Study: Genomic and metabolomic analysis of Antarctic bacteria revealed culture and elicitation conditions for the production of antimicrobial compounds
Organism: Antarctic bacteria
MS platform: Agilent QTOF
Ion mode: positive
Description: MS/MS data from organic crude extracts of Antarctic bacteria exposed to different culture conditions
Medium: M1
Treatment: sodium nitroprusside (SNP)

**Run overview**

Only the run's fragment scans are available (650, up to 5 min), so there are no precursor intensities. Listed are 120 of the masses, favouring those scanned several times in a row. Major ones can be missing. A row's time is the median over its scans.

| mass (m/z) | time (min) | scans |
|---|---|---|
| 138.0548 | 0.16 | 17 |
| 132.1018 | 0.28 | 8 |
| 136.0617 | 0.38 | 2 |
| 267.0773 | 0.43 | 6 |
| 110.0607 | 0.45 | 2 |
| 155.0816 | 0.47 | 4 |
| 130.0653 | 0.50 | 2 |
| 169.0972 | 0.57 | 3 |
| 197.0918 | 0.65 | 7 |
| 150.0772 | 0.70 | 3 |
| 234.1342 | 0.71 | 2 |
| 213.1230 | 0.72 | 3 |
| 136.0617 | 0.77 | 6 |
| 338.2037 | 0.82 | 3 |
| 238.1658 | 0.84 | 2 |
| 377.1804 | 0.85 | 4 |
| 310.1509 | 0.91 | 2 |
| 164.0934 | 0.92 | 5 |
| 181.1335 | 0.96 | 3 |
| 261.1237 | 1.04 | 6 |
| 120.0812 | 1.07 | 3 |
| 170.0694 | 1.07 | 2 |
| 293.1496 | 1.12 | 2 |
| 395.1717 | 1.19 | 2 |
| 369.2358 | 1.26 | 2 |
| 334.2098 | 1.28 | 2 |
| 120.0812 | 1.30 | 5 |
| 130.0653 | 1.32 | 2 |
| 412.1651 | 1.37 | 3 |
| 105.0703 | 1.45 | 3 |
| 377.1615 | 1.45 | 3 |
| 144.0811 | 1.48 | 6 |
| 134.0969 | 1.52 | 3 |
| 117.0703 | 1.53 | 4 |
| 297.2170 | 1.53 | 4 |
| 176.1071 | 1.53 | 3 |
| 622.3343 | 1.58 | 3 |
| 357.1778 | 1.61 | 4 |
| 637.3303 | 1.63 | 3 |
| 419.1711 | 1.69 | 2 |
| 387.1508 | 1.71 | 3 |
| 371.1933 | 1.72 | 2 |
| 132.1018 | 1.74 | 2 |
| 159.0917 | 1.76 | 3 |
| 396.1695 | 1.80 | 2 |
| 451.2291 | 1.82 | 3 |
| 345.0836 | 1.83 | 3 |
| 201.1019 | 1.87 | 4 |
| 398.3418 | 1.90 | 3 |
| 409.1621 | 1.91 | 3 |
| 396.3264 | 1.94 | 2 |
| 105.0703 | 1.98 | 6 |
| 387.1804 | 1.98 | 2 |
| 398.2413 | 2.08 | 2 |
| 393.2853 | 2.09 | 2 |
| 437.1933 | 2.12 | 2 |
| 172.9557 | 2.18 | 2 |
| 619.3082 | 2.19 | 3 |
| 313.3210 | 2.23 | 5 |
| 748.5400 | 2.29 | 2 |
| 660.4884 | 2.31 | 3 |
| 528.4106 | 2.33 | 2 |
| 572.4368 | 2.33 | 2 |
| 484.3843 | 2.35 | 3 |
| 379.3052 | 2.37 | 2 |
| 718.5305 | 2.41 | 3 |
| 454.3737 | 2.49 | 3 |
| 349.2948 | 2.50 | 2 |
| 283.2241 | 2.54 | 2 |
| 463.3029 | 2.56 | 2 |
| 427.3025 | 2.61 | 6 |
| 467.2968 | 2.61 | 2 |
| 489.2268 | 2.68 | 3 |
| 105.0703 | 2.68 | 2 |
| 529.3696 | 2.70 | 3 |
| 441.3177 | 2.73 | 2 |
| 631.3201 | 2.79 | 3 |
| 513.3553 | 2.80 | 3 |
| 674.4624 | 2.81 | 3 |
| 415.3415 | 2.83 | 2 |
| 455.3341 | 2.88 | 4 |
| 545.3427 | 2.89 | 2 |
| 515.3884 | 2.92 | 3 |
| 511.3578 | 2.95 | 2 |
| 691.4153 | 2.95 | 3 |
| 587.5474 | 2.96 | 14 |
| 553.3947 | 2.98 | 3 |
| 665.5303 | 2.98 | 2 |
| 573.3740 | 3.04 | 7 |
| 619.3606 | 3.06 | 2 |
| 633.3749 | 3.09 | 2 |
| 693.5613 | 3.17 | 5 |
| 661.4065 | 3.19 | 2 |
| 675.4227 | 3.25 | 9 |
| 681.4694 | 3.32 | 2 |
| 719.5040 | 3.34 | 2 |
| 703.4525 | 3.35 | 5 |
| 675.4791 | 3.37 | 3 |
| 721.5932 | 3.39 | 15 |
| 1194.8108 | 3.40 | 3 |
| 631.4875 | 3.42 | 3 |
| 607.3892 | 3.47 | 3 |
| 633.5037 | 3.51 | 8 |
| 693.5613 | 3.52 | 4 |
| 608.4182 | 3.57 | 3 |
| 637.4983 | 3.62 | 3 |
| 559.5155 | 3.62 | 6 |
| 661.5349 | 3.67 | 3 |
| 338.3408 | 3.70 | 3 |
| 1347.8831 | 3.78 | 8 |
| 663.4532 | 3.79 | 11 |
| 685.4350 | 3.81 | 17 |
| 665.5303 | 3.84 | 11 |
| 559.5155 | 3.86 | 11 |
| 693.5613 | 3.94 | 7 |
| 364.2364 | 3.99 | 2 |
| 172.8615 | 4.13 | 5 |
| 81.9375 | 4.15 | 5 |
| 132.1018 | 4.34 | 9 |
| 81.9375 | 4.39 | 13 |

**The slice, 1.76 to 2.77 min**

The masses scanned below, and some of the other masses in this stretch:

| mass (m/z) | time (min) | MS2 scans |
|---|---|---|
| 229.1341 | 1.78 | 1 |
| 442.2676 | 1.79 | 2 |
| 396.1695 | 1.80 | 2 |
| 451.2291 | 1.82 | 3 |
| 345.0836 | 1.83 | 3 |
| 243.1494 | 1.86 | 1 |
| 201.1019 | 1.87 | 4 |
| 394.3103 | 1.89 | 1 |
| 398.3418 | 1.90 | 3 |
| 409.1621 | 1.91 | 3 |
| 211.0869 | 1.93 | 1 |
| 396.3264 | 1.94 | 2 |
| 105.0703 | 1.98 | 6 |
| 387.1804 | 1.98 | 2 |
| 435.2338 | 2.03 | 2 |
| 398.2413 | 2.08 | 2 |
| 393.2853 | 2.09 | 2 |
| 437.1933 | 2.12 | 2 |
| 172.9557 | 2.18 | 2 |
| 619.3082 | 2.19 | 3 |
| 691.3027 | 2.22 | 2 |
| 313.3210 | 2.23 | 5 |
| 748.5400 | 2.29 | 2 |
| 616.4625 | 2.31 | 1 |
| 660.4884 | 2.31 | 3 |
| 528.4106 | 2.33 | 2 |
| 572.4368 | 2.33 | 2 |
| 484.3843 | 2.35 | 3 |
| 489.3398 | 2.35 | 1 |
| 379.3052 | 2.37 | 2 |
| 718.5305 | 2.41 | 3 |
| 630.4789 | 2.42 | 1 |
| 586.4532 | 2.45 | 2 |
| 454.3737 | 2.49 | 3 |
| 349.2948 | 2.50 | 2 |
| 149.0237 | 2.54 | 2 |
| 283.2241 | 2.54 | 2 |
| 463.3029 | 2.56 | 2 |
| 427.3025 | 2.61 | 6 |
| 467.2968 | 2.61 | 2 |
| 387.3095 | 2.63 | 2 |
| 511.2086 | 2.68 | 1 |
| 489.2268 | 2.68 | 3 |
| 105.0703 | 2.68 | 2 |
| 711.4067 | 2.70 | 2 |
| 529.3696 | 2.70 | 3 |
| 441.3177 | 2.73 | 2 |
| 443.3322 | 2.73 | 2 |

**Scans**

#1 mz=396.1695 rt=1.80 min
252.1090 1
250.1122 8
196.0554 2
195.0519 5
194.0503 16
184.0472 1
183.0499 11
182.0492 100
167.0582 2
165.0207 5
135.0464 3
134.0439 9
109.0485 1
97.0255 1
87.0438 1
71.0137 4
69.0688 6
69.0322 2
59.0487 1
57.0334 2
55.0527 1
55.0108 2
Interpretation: Tentative composition C17H26N5O4S+. Class: Purine nucleosides. A better scan would help confirm this.
Peaks:
- 69.0688 = C5H9+
- 71.0137 = C3H3O2+
- 134.0439 = C4H8NO4+
- 165.0207 = C5H9O4S+
- 250.1122 = C11H16N5S+

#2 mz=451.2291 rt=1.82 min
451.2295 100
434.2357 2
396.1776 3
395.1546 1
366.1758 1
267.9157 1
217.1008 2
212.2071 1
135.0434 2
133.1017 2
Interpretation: Ion C22H36NaO8+, likely [M+Na]+ of C22H36O8; structure open. Another ion of the same compound would help confirm this.
Peaks:
- 133.1017 = C10H13+
- 135.0434 = C8H7O2+
- 217.1008 = C17H13+
- 451.2295 = C22H36NaO8+ (precursor)

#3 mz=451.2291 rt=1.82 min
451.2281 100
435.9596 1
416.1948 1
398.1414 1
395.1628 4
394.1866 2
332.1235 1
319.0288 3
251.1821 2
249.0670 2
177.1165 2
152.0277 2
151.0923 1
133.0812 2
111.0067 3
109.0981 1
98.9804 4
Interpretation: The ion is C22H36NaO8+. Another ion of the same compound would help confirm this.

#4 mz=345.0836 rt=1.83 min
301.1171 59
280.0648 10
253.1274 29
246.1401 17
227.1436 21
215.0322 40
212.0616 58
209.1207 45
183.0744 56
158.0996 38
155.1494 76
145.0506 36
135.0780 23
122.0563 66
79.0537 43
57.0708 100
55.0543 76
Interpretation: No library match. No formula scored well. Fragments with one fitting formula: 57.0708 C4H9+, 55.0543 C4H7+.

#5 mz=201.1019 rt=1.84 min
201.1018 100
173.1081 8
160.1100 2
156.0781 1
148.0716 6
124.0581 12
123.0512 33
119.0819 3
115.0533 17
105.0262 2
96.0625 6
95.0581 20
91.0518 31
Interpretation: The ion is C12H13N2O+. A better scan would help confirm this.

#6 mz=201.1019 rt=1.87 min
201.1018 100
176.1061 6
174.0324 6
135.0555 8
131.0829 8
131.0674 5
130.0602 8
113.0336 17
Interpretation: Tentative composition C12H13N2O+. A better scan would help confirm this.

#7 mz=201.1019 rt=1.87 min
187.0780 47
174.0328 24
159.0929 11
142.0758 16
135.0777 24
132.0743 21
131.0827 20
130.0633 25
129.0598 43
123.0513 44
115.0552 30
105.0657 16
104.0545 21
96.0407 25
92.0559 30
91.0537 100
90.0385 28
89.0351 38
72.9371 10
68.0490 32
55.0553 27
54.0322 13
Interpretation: Tentative composition C12H13N2O+. Some main peaks are unassigned, so the spectrum may be mixed.

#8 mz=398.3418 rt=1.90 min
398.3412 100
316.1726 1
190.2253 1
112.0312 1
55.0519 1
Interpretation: The ion is C27H44NO+. A better scan would help confirm this.

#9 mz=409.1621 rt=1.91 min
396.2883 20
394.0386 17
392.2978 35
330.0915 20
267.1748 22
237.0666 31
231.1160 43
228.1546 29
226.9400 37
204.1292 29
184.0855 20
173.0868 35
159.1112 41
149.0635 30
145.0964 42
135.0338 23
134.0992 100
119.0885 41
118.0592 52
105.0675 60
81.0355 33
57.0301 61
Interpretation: Tentative composition C22H26NaO6+. A better scan would help confirm this. Some main peaks are unassigned, so the spectrum may be mixed.

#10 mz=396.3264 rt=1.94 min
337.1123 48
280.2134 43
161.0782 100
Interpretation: The ion is C27H42NO+. A better scan would help confirm this.

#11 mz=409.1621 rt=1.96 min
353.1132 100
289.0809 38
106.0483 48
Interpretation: Tentative composition C22H26NaO6+. A better scan would help confirm this.

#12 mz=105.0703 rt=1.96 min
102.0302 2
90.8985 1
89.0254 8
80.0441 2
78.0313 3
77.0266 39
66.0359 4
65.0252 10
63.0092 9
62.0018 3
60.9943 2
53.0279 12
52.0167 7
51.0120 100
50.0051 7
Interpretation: Tentative composition C8H9+. Some main peaks are unassigned, so the spectrum may be mixed.

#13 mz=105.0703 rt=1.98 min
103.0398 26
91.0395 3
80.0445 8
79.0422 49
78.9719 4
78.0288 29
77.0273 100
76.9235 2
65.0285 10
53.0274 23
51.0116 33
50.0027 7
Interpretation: Tentative composition C8H9+. A better scan would help confirm this. Some main peaks are unassigned, so the spectrum may be mixed.

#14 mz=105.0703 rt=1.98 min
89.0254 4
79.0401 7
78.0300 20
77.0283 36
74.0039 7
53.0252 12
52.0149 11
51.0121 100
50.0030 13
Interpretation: Tentative composition C8H9+. A better scan would help confirm this. Some main peaks are unassigned, so the spectrum may be mixed.

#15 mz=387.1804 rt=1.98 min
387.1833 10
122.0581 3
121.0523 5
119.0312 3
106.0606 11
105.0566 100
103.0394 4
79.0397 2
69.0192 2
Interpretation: Tentative composition C22H27O6+. A better scan would help confirm this. Some main peaks are unassigned, so the spectrum may be mixed.

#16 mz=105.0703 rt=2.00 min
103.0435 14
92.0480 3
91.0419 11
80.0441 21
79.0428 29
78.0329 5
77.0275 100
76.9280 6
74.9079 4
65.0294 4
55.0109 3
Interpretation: Tentative composition C8H9+. A better scan would help confirm this.

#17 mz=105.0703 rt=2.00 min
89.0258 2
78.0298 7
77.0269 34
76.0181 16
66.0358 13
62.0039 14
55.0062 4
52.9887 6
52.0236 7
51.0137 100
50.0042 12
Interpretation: Tentative composition C8H9+. A better scan would help confirm this. Some main peaks are unassigned, so the spectrum may be mixed.

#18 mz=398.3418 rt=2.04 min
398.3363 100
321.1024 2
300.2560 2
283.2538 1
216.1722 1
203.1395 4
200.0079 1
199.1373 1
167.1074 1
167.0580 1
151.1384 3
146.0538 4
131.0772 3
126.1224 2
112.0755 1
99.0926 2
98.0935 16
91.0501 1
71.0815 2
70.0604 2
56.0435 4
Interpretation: Tentative composition C27H44NO+.

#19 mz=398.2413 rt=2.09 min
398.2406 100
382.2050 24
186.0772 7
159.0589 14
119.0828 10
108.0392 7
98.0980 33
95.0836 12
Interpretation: Tentative composition C21H33N3NaO3+. Another ion of the same compound would help confirm this.
Peaks:
- 382.2050 = C20H29N3NaO3+
- 398.2406 = C21H33N3NaO3+ (precursor)

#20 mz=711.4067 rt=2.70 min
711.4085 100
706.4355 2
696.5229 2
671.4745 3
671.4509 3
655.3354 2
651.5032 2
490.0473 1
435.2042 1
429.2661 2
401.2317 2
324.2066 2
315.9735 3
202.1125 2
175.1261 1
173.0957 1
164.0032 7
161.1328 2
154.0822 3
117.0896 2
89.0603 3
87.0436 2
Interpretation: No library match. No formula scored well. Fragments with one fitting formula: 161.1328 C12H17+, 89.0603 C4H9O2+, 87.0436 C4H7O2+. Often a marker: 89.0603 (polyethylene glycol unit); isomers are possible.

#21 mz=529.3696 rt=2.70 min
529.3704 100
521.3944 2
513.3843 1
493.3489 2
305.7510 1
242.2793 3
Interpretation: Tentative composition C29H53O8+. Another ion of the same compound would help confirm this.

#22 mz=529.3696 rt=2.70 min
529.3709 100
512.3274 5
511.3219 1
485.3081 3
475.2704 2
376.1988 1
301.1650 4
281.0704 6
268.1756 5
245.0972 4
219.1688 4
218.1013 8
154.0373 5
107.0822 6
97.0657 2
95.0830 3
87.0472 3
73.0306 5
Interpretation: Tentative composition C29H53O8+. Another ion of the same compound would help confirm this.

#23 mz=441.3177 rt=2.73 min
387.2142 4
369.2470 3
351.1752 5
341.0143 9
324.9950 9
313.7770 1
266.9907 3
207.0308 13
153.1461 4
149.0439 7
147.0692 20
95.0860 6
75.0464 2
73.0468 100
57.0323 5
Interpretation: Likely siloxane background ion.

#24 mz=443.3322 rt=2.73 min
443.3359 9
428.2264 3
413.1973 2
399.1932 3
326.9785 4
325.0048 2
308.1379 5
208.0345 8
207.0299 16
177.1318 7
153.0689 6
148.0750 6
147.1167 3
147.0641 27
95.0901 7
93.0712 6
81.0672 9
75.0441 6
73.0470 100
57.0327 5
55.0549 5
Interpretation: Likely siloxane background ion.

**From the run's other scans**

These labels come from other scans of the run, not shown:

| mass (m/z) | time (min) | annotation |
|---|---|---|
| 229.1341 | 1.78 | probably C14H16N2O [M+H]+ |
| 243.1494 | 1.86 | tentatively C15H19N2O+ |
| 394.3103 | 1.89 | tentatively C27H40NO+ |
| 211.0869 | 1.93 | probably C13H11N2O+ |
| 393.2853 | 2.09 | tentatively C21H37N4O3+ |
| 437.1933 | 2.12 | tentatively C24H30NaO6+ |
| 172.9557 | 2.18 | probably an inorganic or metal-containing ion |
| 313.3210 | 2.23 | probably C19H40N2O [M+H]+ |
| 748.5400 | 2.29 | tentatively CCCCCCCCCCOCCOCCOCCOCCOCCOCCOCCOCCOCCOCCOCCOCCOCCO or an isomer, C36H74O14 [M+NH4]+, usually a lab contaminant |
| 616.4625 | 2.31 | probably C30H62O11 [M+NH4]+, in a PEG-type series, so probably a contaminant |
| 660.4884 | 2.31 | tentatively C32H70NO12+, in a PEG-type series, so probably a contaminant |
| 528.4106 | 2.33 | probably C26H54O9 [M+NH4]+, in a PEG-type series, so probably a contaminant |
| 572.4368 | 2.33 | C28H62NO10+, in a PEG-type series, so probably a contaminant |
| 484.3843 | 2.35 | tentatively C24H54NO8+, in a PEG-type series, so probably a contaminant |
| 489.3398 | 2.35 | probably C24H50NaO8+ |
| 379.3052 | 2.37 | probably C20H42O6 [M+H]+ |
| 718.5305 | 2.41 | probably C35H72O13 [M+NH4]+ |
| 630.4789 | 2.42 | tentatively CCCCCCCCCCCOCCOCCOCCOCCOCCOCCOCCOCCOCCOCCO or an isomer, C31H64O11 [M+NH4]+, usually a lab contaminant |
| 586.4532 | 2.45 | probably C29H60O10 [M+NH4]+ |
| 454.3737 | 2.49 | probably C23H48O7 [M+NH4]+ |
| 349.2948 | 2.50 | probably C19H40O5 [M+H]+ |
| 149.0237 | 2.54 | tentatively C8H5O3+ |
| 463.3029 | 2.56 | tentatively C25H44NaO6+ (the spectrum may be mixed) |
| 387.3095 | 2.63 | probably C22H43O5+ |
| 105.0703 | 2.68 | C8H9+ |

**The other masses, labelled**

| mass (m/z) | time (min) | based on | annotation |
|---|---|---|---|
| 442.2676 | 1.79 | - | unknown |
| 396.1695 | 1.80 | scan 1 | tentatively C17H26N5O4S+ |
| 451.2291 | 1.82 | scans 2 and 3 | probably C22H36O8 [M+Na]+ |
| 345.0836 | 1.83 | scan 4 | unknown |
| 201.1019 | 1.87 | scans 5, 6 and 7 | probably C12H13N2O+ |
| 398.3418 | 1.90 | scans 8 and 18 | probably C27H44NO+ |
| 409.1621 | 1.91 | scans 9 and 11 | tentatively C22H26NaO6+ (the spectrum may be mixed) |
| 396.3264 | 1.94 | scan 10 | probably C27H42NO+ |
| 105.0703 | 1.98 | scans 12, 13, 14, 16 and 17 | tentatively C8H9+ (the spectrum may be mixed) |
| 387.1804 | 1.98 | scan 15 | tentatively C22H27O6+ (the spectrum may be mixed) |
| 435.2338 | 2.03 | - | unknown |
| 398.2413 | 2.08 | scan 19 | tentatively C21H33N3NaO3+ |
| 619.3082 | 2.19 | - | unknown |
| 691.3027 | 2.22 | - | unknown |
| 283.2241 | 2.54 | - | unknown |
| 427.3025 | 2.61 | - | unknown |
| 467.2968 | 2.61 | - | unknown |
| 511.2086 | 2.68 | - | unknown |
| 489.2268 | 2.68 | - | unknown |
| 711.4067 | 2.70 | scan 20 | unknown |
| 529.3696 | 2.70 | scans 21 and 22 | tentatively C29H53O8+ |
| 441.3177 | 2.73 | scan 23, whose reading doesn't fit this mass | unknown |
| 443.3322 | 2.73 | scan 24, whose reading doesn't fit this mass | unknown |